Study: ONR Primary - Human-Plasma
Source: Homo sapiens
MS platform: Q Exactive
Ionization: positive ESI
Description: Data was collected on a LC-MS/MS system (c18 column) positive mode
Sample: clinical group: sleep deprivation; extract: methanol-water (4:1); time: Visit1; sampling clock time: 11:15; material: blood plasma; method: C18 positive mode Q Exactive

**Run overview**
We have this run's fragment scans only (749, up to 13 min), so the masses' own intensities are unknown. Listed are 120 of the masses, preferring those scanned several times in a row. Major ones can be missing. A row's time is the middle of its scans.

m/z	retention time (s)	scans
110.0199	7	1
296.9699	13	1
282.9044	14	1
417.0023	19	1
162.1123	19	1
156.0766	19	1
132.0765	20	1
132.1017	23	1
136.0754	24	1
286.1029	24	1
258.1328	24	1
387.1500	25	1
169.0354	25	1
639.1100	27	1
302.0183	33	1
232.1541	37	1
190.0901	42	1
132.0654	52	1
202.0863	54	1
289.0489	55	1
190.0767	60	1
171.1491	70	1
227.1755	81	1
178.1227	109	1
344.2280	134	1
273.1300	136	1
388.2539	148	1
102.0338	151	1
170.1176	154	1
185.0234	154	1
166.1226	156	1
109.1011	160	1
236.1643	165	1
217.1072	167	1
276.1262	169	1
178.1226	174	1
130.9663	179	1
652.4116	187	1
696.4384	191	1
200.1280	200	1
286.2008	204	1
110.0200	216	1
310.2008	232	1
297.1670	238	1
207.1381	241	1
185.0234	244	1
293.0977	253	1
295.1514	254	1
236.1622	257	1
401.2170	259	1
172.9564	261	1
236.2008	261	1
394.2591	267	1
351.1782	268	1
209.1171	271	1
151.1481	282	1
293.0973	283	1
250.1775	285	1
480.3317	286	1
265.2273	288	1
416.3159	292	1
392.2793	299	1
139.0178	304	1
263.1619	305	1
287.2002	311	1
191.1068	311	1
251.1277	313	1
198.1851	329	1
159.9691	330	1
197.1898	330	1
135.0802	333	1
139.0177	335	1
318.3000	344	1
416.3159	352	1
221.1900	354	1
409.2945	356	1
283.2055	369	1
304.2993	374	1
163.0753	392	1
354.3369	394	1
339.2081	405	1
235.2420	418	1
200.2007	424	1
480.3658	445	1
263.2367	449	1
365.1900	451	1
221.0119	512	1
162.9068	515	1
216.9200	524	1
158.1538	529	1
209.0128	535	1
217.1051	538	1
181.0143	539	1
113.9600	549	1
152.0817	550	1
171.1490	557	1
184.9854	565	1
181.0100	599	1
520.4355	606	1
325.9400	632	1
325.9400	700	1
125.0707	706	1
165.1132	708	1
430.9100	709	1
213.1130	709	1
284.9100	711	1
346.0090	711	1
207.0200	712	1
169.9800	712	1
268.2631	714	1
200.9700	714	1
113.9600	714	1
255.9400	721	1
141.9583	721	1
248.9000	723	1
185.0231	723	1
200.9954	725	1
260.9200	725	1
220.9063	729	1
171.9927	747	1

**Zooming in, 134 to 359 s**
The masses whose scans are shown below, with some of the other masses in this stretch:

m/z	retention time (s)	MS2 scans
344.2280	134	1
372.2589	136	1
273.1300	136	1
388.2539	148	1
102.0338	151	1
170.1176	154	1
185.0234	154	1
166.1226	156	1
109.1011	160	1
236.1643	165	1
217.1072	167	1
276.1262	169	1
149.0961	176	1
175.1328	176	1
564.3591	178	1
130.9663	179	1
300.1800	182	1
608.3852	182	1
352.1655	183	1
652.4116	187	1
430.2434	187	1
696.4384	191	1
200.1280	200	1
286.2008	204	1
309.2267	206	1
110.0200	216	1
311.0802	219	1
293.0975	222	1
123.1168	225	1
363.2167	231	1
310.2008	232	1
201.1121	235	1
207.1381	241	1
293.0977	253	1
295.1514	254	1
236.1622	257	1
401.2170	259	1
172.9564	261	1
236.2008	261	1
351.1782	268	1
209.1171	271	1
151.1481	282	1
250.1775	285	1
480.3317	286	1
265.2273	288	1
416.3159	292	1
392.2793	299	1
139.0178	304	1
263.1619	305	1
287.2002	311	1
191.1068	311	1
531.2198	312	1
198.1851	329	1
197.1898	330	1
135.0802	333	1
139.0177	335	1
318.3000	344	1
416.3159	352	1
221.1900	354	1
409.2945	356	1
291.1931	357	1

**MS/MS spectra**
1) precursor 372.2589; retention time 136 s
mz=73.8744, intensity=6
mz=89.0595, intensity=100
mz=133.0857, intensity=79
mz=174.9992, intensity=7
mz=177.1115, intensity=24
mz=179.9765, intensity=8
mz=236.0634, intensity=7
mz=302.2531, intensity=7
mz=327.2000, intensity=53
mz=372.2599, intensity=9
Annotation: Ion C16H38NO8+, likely [M+NH4]+ of C16H34O8; structure open. Estimated probability 0.93. Likely class: Organooxygen compounds.
Annotated peaks: 89.0595: C4H9O2+ | 133.0857: C6H13O3+ | 177.1115: C8H17O4+ | 327.2000: C14H31O8+ (C2H7N lost) | 372.2599: C16H38NO8+ precursor
Ranked candidates for C16H34O8 [M+NH4]+: CCOCCOCCOCCOCCOCCOCCOCCO 0.20 | something else 0.80

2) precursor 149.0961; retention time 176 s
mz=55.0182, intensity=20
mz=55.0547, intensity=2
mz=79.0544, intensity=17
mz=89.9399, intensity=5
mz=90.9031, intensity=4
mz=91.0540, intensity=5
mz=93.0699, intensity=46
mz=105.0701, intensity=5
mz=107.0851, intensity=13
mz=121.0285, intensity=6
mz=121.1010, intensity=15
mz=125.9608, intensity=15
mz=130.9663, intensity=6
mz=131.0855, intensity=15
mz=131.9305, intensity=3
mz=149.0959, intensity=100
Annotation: The ion is C10H13O+. Estimated probability 1.00.
Annotated peaks: 55.0182: C3H3O+ (C7H10 lost) | 55.0547: C4H7+ (C6H6O lost) | 79.0544: C6H7+ (C4H6O lost) | 91.0540: C7H7+ (C3H6O lost) | 93.0699: C7H9+ (C3H4O lost) | 105.0701: C8H9+ (C2H4O lost) | 107.0851: C8H11+ (C2H2O lost) | 121.1010: C9H13+ (CO lost) | 131.0855: C10H11+ (H2O lost) | 149.0959: C10H13O+ precursor

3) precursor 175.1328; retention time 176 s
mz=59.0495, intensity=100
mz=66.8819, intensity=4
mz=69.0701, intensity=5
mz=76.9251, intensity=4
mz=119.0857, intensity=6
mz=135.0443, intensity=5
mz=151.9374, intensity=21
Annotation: Ion C9H19O3+, likely [M+H]+ of C9H18O3; structure open. Estimated probability 0.97.
Annotated peaks: 59.0495: C3H7O+ (C6H12O2 lost) | 69.0701: C5H9+ (C4H10O3 lost)
Ranked candidates for C9H18O3 [M+H]+: 2,4,6-Triethyl-1,3,5-trioxane, CCC1OC(CC)OC(CC)O1 0.36 | something else 0.64

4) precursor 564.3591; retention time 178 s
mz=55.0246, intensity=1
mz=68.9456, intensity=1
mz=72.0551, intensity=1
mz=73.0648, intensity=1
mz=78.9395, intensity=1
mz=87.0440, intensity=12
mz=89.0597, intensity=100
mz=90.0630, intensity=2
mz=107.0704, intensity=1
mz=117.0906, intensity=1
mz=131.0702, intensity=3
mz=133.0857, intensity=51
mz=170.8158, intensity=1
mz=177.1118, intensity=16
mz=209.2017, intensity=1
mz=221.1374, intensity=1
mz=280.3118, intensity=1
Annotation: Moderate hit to dodecaethylene glycol, OCCOCCOCCOCCOCCOCCOCCOCCOCCOCCOCCOCCO; C24H50O13 as [M+NH4]+. The formula is firmer than the structure.
Annotated peaks: 73.0648: C4H9O+ | 87.0440: C4H7O2+ | 89.0597: C4H9O2+ | 117.0906: C6H13O2+ | 131.0702: C6H11O3+ | 133.0857: C6H13O3+ | 177.1118: C8H17O4+ | 221.1374: C10H21O5+

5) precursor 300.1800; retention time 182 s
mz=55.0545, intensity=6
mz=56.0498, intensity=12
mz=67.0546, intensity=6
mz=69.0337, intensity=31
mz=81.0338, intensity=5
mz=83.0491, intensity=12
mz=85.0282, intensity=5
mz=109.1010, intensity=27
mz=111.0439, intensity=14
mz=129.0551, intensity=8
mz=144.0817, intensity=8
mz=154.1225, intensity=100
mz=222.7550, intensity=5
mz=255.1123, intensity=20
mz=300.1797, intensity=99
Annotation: The ion is C15H26NO5+. Estimated probability 1.00.
Annotated peaks: 55.0545: C4H7+ | 56.0498: C3H6N+ | 67.0546: C5H7+ | 69.0337: C4H5O+ | 81.0338: C5H5O+ | 83.0491: C5H7O+ | 85.0282: C4H5O2+ | 109.1010: C8H13+ (C7H13NO5 lost) | 111.0439: C6H7O2+ (C9H19NO3 lost) | 129.0551: C6H9O3+ (C9H17NO2 lost) | 154.1225: C9H16NO+ (C6H10O4 lost) | 300.1797: C15H26NO5+ precursor

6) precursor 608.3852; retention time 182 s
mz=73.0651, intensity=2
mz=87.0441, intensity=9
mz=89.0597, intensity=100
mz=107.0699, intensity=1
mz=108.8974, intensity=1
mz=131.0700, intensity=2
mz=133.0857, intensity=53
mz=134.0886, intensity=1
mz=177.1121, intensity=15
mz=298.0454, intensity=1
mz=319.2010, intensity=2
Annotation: C26H54O14, [M+NH4]+: HO-PEG13-OH or an isomer (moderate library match). OCCOCCOCCOCCOCCOCCOCCOCCOCCOCCOCCOCCOCCO.
Annotated peaks: 73.0651: C4H9O+ | 87.0441: C4H7O2+ | 89.0597: C4H9O2+ | 133.0857: C6H13O3+ | 177.1121: C8H17O4+

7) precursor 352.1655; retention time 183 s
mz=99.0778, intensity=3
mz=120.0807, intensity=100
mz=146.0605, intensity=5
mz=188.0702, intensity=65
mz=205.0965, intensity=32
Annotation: H-phe-trp-oh, NC(Cc1ccccc1)C(=O)NC(Cc1c[nH]c2ccccc12)C(=O)O or a close isomer (C20H21N3O3, [M+H]+). Estimated probability 0.99.
Annotated peaks: 120.0807: C8H10N+ | 146.0605: C9H8NO+ | 188.0702: C11H10NO2+ (C9H12N2O lost) | 205.0965: C11H13N2O2+ (C9H9NO lost)

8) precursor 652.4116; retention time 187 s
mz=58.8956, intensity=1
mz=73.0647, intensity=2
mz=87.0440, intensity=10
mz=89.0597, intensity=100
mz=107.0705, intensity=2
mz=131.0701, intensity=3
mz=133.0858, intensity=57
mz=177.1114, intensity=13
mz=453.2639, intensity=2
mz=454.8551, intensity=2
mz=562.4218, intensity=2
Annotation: Formula C28H58O15, ion [M+NH4]+. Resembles HO-PEG14-OH (OCCOCCOCCOCCOCCOCCOCCOCCOCCOCCOCCOCCOCCOCCO) but not peak for peak; possibly an isomer.
Annotated peaks: 73.0647: C4H9O+ | 87.0440: C4H7O2+ | 89.0597: C4H9O2+ | 131.0701: C6H11O3+ | 133.0858: C6H13O3+ | 177.1114: C8H17O4+

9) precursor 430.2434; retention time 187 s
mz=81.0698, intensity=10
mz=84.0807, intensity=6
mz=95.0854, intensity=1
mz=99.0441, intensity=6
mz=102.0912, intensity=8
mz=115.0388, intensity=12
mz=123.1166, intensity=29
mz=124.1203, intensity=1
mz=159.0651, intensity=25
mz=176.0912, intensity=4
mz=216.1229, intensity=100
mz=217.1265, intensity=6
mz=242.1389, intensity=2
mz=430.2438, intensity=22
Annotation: The ion is C21H36NO8+. Estimated probability 0.99.
Annotated peaks: 81.0698: C6H9+ | 84.0807: C5H10N+ | 99.0441: C5H7O2+ | 102.0912: C5H12NO+ | 115.0388: C5H7O3+ | 123.1166: C9H15+ | 159.0651: C7H11O4+ | 176.0912: C7H14NO4+ | 216.1229: C10H18NO4+ | 430.2438: C21H36NO8+ precursor

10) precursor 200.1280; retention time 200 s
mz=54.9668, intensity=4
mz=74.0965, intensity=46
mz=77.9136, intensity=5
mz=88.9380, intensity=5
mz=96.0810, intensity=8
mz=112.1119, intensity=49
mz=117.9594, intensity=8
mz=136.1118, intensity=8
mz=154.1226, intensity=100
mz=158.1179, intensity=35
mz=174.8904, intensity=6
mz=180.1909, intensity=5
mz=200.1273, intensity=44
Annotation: Ion C10H18NO3+, likely [M+H]+ of C10H17NO3; structure open. Estimated probability 0.95.
Annotated peaks: 74.0965: C4H12N+ (C6H6O3 lost) | 96.0810: C6H10N+ (C4H8O3 lost) | 112.1119: C7H14N+ (C3H4O3 lost) | 136.1118: C9H14N+ (CH2O2 + H2O lost) | 154.1226: C9H16NO+ (CH2O2 lost) | 158.1179: C8H16NO2+ (C2H2O lost) | 200.1273: C10H18NO3+ precursor
Ranked candidates for C10H17NO3 [M+H]+: CC(=O)CC(C)=NC(C(=O)O)C(C)C (in silico) 0.15 | something else 0.85

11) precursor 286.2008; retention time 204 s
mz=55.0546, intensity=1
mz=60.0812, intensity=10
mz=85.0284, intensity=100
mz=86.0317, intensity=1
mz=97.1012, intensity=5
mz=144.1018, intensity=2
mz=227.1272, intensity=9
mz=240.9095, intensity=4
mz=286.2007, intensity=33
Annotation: The ion is C15H28NO4+. Estimated probability 1.00.
Annotated peaks: 60.0812: C3H10N+ | 85.0284: C4H5O2+ | 97.1012: C7H13+ (C8H15NO4 lost) | 227.1272: C12H19O4+ (C3H9N lost) | 286.2007: C15H28NO4+ precursor

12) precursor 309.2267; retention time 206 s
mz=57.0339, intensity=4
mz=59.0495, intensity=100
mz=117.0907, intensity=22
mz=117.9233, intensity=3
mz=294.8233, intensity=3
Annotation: Ion C15H33O6+, likely [M+H]+ of C15H32O6; structure open. Estimated probability 1.00.
Annotated peaks: 59.0495: C3H7O+ | 117.0907: C6H13O2+ (C9H20O4 lost)
Ranked candidates for C15H32O6 [M+H]+: PPG (5), CC(O)COC(C)COC(C)COC(C)COC(C)CO 0.28 | CC(O)COCC(C)OC(C)COCC(C)OC(C)CO 0.08 | CC(O)COC(C)COCC(C)OCC(C)OCC(C)O 0.04 | OCCCOCCCOCCCOCCCOCCCO 0.03 | something else 0.57

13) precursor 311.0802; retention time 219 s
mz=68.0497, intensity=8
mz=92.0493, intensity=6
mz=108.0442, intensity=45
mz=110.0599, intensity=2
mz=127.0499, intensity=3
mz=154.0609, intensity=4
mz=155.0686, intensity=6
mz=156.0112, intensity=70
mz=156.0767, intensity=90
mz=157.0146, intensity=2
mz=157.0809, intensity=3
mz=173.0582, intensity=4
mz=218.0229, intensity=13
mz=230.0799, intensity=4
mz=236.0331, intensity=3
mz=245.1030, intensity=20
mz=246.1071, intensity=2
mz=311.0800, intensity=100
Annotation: Putatively Sulfadimethoxine (C12H14N4O4S, [M+H]+): COc1cc(NS(=O)(=O)c2ccc(N)cc2)nc(OC)n1 The isomer Sulfadoxine (COc1ncnc(NS(=O)(=O)c2ccc(N)cc2)c1OC) fits about as well.
Annotated peaks: 92.0493: C6H6N+ | 108.0442: C6H6NO+ | 110.0599: C6H8NO+ | 127.0499: C5H7N2O2+ (C7H8N2O2S lost) | 154.0609: C6H8N3O2+ (C6H7NO2S lost) | 156.0112: C6H6NO2S+ (C6H9N3O2 lost) | 156.0767: C6H10N3O2+ (C6H5NO2S lost) | 218.0229: C6H8N3O4S+ (C6H7N lost) | 245.1030: C12H13N4O2+ (H2O2S lost) | 311.0800: C12H15N4O4S+ precursor

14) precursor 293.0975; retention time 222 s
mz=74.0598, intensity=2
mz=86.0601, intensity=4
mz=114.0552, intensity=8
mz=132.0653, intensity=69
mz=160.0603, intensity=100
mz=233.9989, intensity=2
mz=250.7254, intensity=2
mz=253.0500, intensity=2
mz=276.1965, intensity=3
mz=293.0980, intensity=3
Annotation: [M+H]+ of C10H16N2O8: EDTA, O=C(O)CN(CCN(CC(=O)O)CC(=O)O)CC(=O)O. Estimated probability 0.94. Likely class: Carboxylic acids and derivatives.
Annotated peaks: 86.0601: C4H8NO+ | 114.0552: C5H8NO2+ (C5H9NO6 lost) | 132.0653: C5H10NO3+ (C5H7NO5 lost) | 160.0603: C6H10NO4+ (*CCN(CC(=O)O)CC(=O)O) | 293.0980: C10H17N2O8+ precursor
Ranked candidates for C10H16N2O8 [M+H]+: EDTA, O=C(O)CN(CCN(CC(=O)O)CC(=O)O)CC(=O)O 0.94 | something else 0.06

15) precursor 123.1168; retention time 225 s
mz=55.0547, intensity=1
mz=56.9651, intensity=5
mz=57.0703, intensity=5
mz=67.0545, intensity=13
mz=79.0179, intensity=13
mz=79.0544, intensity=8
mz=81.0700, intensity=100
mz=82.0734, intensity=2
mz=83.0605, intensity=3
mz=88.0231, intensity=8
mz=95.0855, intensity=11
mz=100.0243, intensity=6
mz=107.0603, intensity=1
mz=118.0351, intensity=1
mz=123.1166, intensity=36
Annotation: The ion is C9H15+. Estimated probability 1.00.
Annotated peaks: 57.0703: C4H9+ (C5H6 lost) | 67.0545: C5H7+ (C4H8 lost) | 79.0544: C6H7+ (C3H8 lost) | 81.0700: C6H9+ (C3H6 lost) | 95.0855: C7H11+ (C2H4 lost) | 123.1166: C9H15+ precursor

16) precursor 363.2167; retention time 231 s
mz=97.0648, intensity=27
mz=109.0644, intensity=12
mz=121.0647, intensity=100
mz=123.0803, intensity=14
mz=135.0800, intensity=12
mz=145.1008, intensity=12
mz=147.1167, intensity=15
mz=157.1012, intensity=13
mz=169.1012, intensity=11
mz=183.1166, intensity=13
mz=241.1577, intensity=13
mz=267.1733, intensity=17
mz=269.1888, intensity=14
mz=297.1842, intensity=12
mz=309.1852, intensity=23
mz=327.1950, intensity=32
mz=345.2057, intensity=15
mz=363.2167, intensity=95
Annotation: Level 2: Hydrocortisone | C21H30O5 | [M+H]+ | CC12CCC(=O)C=C1CCC1C2C(O)CC2(C)C1CCC2(O)C(=O)CO Stereochemistry is not determined.
Annotated peaks: 97.0648: C6H9O+ | 109.0644: C7H9O+ | 121.0647: C8H9O+ | 123.0803: C8H11O+ | 135.0800: C9H11O+ | 145.1008: C11H13+ | 147.1167: C11H15+ | 157.1012: C12H13+ | 169.1012: C13H13+ (C8H18O5 lost) | 183.1166: C14H15+ (C7H16O5 lost) | 241.1577: C17H21O+ (C4H10O4 lost) | 267.1733: C19H23O+ | 269.1888: C19H25O+ (C2H6O4 lost) | 297.1842: C20H25O2+ | 309.1852: C21H25O2+ (3 H2O lost) | 327.1950: C21H27O3+ (2 H2O lost) | 345.2057: C21H29O4+ (H2O lost) | 363.2167: C21H31O5+ precursor

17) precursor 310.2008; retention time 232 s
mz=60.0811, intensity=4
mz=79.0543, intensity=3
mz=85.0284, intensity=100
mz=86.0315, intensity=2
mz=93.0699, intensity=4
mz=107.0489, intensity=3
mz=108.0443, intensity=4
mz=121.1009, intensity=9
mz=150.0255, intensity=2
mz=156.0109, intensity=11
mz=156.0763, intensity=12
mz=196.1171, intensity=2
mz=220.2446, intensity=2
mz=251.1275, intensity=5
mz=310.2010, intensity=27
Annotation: Level 3: CAR 10:3 | C17H27NO4 | [M+H]+.
Annotated peaks: 60.0811: C3H10N+ | 85.0284: C4H5O2+ | 93.0699: C7H9+ | 108.0443: C6H6NO+ | 121.1009: C9H13+ (C8H15NO4 lost) | 251.1275: C14H19O4+ (C3H9N lost) | 310.2010: C17H28NO4+ precursor

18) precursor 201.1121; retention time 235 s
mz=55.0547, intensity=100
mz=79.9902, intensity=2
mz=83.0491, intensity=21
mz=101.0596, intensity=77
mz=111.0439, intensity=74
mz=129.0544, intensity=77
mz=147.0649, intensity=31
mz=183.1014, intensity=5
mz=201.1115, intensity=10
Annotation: The ion is C10H17O4+. Estimated probability 1.00.
Annotated peaks: 55.0547: C4H7+ (C6H10O4 lost) | 83.0491: C5H7O+ (C5H10O3 lost) | 101.0596: C5H9O2+ (C5H8O2 lost) | 111.0439: C6H7O2+ (C4H10O2 lost) | 129.0544: C6H9O3+ (C4H8O lost) | 147.0649: C6H11O4+ (C4H6 lost) | 183.1014: C10H15O3+ (H2O lost) | 201.1115: C10H17O4+ precursor

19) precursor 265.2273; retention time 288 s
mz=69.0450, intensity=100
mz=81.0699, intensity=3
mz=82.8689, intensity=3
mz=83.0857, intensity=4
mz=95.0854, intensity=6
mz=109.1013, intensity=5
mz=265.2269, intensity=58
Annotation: Ion C16H29N2O+, likely [M+H]+ of C16H28N2O; structure open. Estimated probability 0.90. Likely class: Azoles.
Annotated peaks: 69.0450: C3H5N2+ (C13H24O lost) | 83.0857: C6H11+ (C10H18N2O lost) | 95.0854: C7H11+ (C9H18N2O lost) | 109.1013: C8H13+ (C8H16N2O lost) | 265.2269: C16H29N2O+ precursor
Ranked candidates for C16H28N2O [M+H]+: 1-imidazol-1-yltridecan-1-one, CCCCCCCCCCCCC(=O)n1ccnc1 0.42 | 1-cyclohexyl-2-imidazol-1-yl-4,4-dimethylpentan-3-ol, CC(C)(C)C(O)C(CC1CCCCC1)n1ccnc1 0.05 | something else 0.53

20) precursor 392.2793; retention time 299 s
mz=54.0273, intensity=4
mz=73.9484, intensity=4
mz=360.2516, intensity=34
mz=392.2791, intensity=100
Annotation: The ion is C23H38NO4+. Estimated probability 0.93. Likely class: Prenol lipids.
Annotated peaks: 360.2516: C22H34NO3+ (CH4O lost) | 392.2791: C23H38NO4+ precursor
Ranked candidates for C23H37NO4 [M+H]+: CCN1CC2(C)CCC(OC)C34C5CC6C(OC)CC(O)(C(CC23)C14)C5C6O 0.47 | CCN1CC2(COC)CCCC34C5CC6C(OC)CC(O)(C(CC23)C14)C5C6O 0.08 | CCN1CC2CCC(OC)C34C2CC(C)(C13)C1(O)CC(OC)C2CC4C1C2O 0.04 | something else 0.41

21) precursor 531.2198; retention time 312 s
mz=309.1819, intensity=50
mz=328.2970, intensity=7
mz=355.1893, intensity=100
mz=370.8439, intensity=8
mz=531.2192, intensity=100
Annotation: The ion is C26H36NaO10+. Estimated probability 0.97.
Annotated peaks: 309.1819: C19H26NaO2+ | 355.1893: C22H27O4+ (C4H9NaO6 lost) | 531.2192: C26H36NaO10+ precursor

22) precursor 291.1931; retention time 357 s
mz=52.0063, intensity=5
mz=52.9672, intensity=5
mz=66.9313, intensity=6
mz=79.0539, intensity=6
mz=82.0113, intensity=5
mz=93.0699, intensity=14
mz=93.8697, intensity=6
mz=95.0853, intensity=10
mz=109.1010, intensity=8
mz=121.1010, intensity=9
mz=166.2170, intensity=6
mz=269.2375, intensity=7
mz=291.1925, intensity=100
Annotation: The ion is C16H28NaO3+. Another ion of the same compound would help confirm this. Estimated probability 0.92.
Annotated peaks: 79.0539: C6H7+ | 93.0699: C7H9+ (C9H19NaO3 lost) | 95.0853: C7H11+ (C9H17NaO3 lost) | 109.1010: C8H13+ (C8H15NaO3 lost) | 121.1010: C9H13+ (C7H15NaO3 lost) | 291.1925: C16H28NaO3+ precursor

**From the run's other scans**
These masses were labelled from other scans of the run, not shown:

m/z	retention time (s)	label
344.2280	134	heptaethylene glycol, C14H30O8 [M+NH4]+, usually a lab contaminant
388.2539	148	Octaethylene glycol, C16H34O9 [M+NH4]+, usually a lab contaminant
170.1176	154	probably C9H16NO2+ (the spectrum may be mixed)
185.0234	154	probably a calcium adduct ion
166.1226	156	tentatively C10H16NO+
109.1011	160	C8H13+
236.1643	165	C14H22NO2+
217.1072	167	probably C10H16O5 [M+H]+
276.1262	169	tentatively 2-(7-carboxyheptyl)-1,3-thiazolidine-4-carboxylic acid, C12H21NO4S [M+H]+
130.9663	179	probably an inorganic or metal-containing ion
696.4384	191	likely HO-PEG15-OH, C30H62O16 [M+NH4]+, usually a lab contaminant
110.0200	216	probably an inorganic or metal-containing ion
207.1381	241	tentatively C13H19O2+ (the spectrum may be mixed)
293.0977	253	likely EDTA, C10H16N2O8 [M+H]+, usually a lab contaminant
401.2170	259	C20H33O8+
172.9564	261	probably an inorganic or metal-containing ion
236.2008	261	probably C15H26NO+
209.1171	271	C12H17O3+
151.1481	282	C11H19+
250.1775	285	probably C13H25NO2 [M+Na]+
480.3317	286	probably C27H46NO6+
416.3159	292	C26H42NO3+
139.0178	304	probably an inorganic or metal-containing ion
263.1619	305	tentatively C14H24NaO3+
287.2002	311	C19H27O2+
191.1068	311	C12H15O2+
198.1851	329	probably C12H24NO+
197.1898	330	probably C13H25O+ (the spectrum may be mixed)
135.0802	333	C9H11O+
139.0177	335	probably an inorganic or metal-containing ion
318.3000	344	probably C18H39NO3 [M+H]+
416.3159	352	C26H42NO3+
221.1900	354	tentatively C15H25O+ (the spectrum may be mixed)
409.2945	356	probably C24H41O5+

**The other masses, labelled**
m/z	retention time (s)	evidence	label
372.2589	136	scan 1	probably C16H34O8 [M+NH4]+
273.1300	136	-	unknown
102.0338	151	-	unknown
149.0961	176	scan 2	C10H13O+
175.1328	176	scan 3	probably C9H18O3 [M+H]+
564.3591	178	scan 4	tentatively dodecaethylene glycol or an isomer, C24H50O13 [M+NH4]+, usually a lab contaminant
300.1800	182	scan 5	C15H26NO5+
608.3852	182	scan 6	tentatively HO-PEG13-OH or an isomer, C26H54O14 [M+NH4]+, usually a lab contaminant
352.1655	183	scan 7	H-phe-trp-oh or an isomer, C20H21N3O3 [M+H]+
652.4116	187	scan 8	tentatively HO-PEG14-OH or an isomer, C28H58O15 [M+NH4]+, usually a lab contaminant
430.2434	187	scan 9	C21H36NO8+
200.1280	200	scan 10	probably C10H17NO3 [M+H]+
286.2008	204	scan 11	C15H28NO4+
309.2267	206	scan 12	probably C15H32O6 [M+H]+
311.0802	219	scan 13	putatively Sulfadimethoxine or an isomer, C12H14N4O4S [M+H]+, often an added standard
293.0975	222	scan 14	EDTA, C10H16N2O8 [M+H]+, usually a lab contaminant
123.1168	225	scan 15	C9H15+
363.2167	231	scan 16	putatively Hydrocortisone, C21H30O5 [M+H]+
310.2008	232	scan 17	CAR 10:3, C17H27NO4 [M+H]+
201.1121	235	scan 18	C10H17O4+
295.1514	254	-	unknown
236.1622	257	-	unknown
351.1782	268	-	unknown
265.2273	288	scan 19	probably C16H28N2O [M+H]+
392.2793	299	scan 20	C23H38NO4+
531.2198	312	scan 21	C26H36NaO10+
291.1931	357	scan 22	probably C16H28NaO3+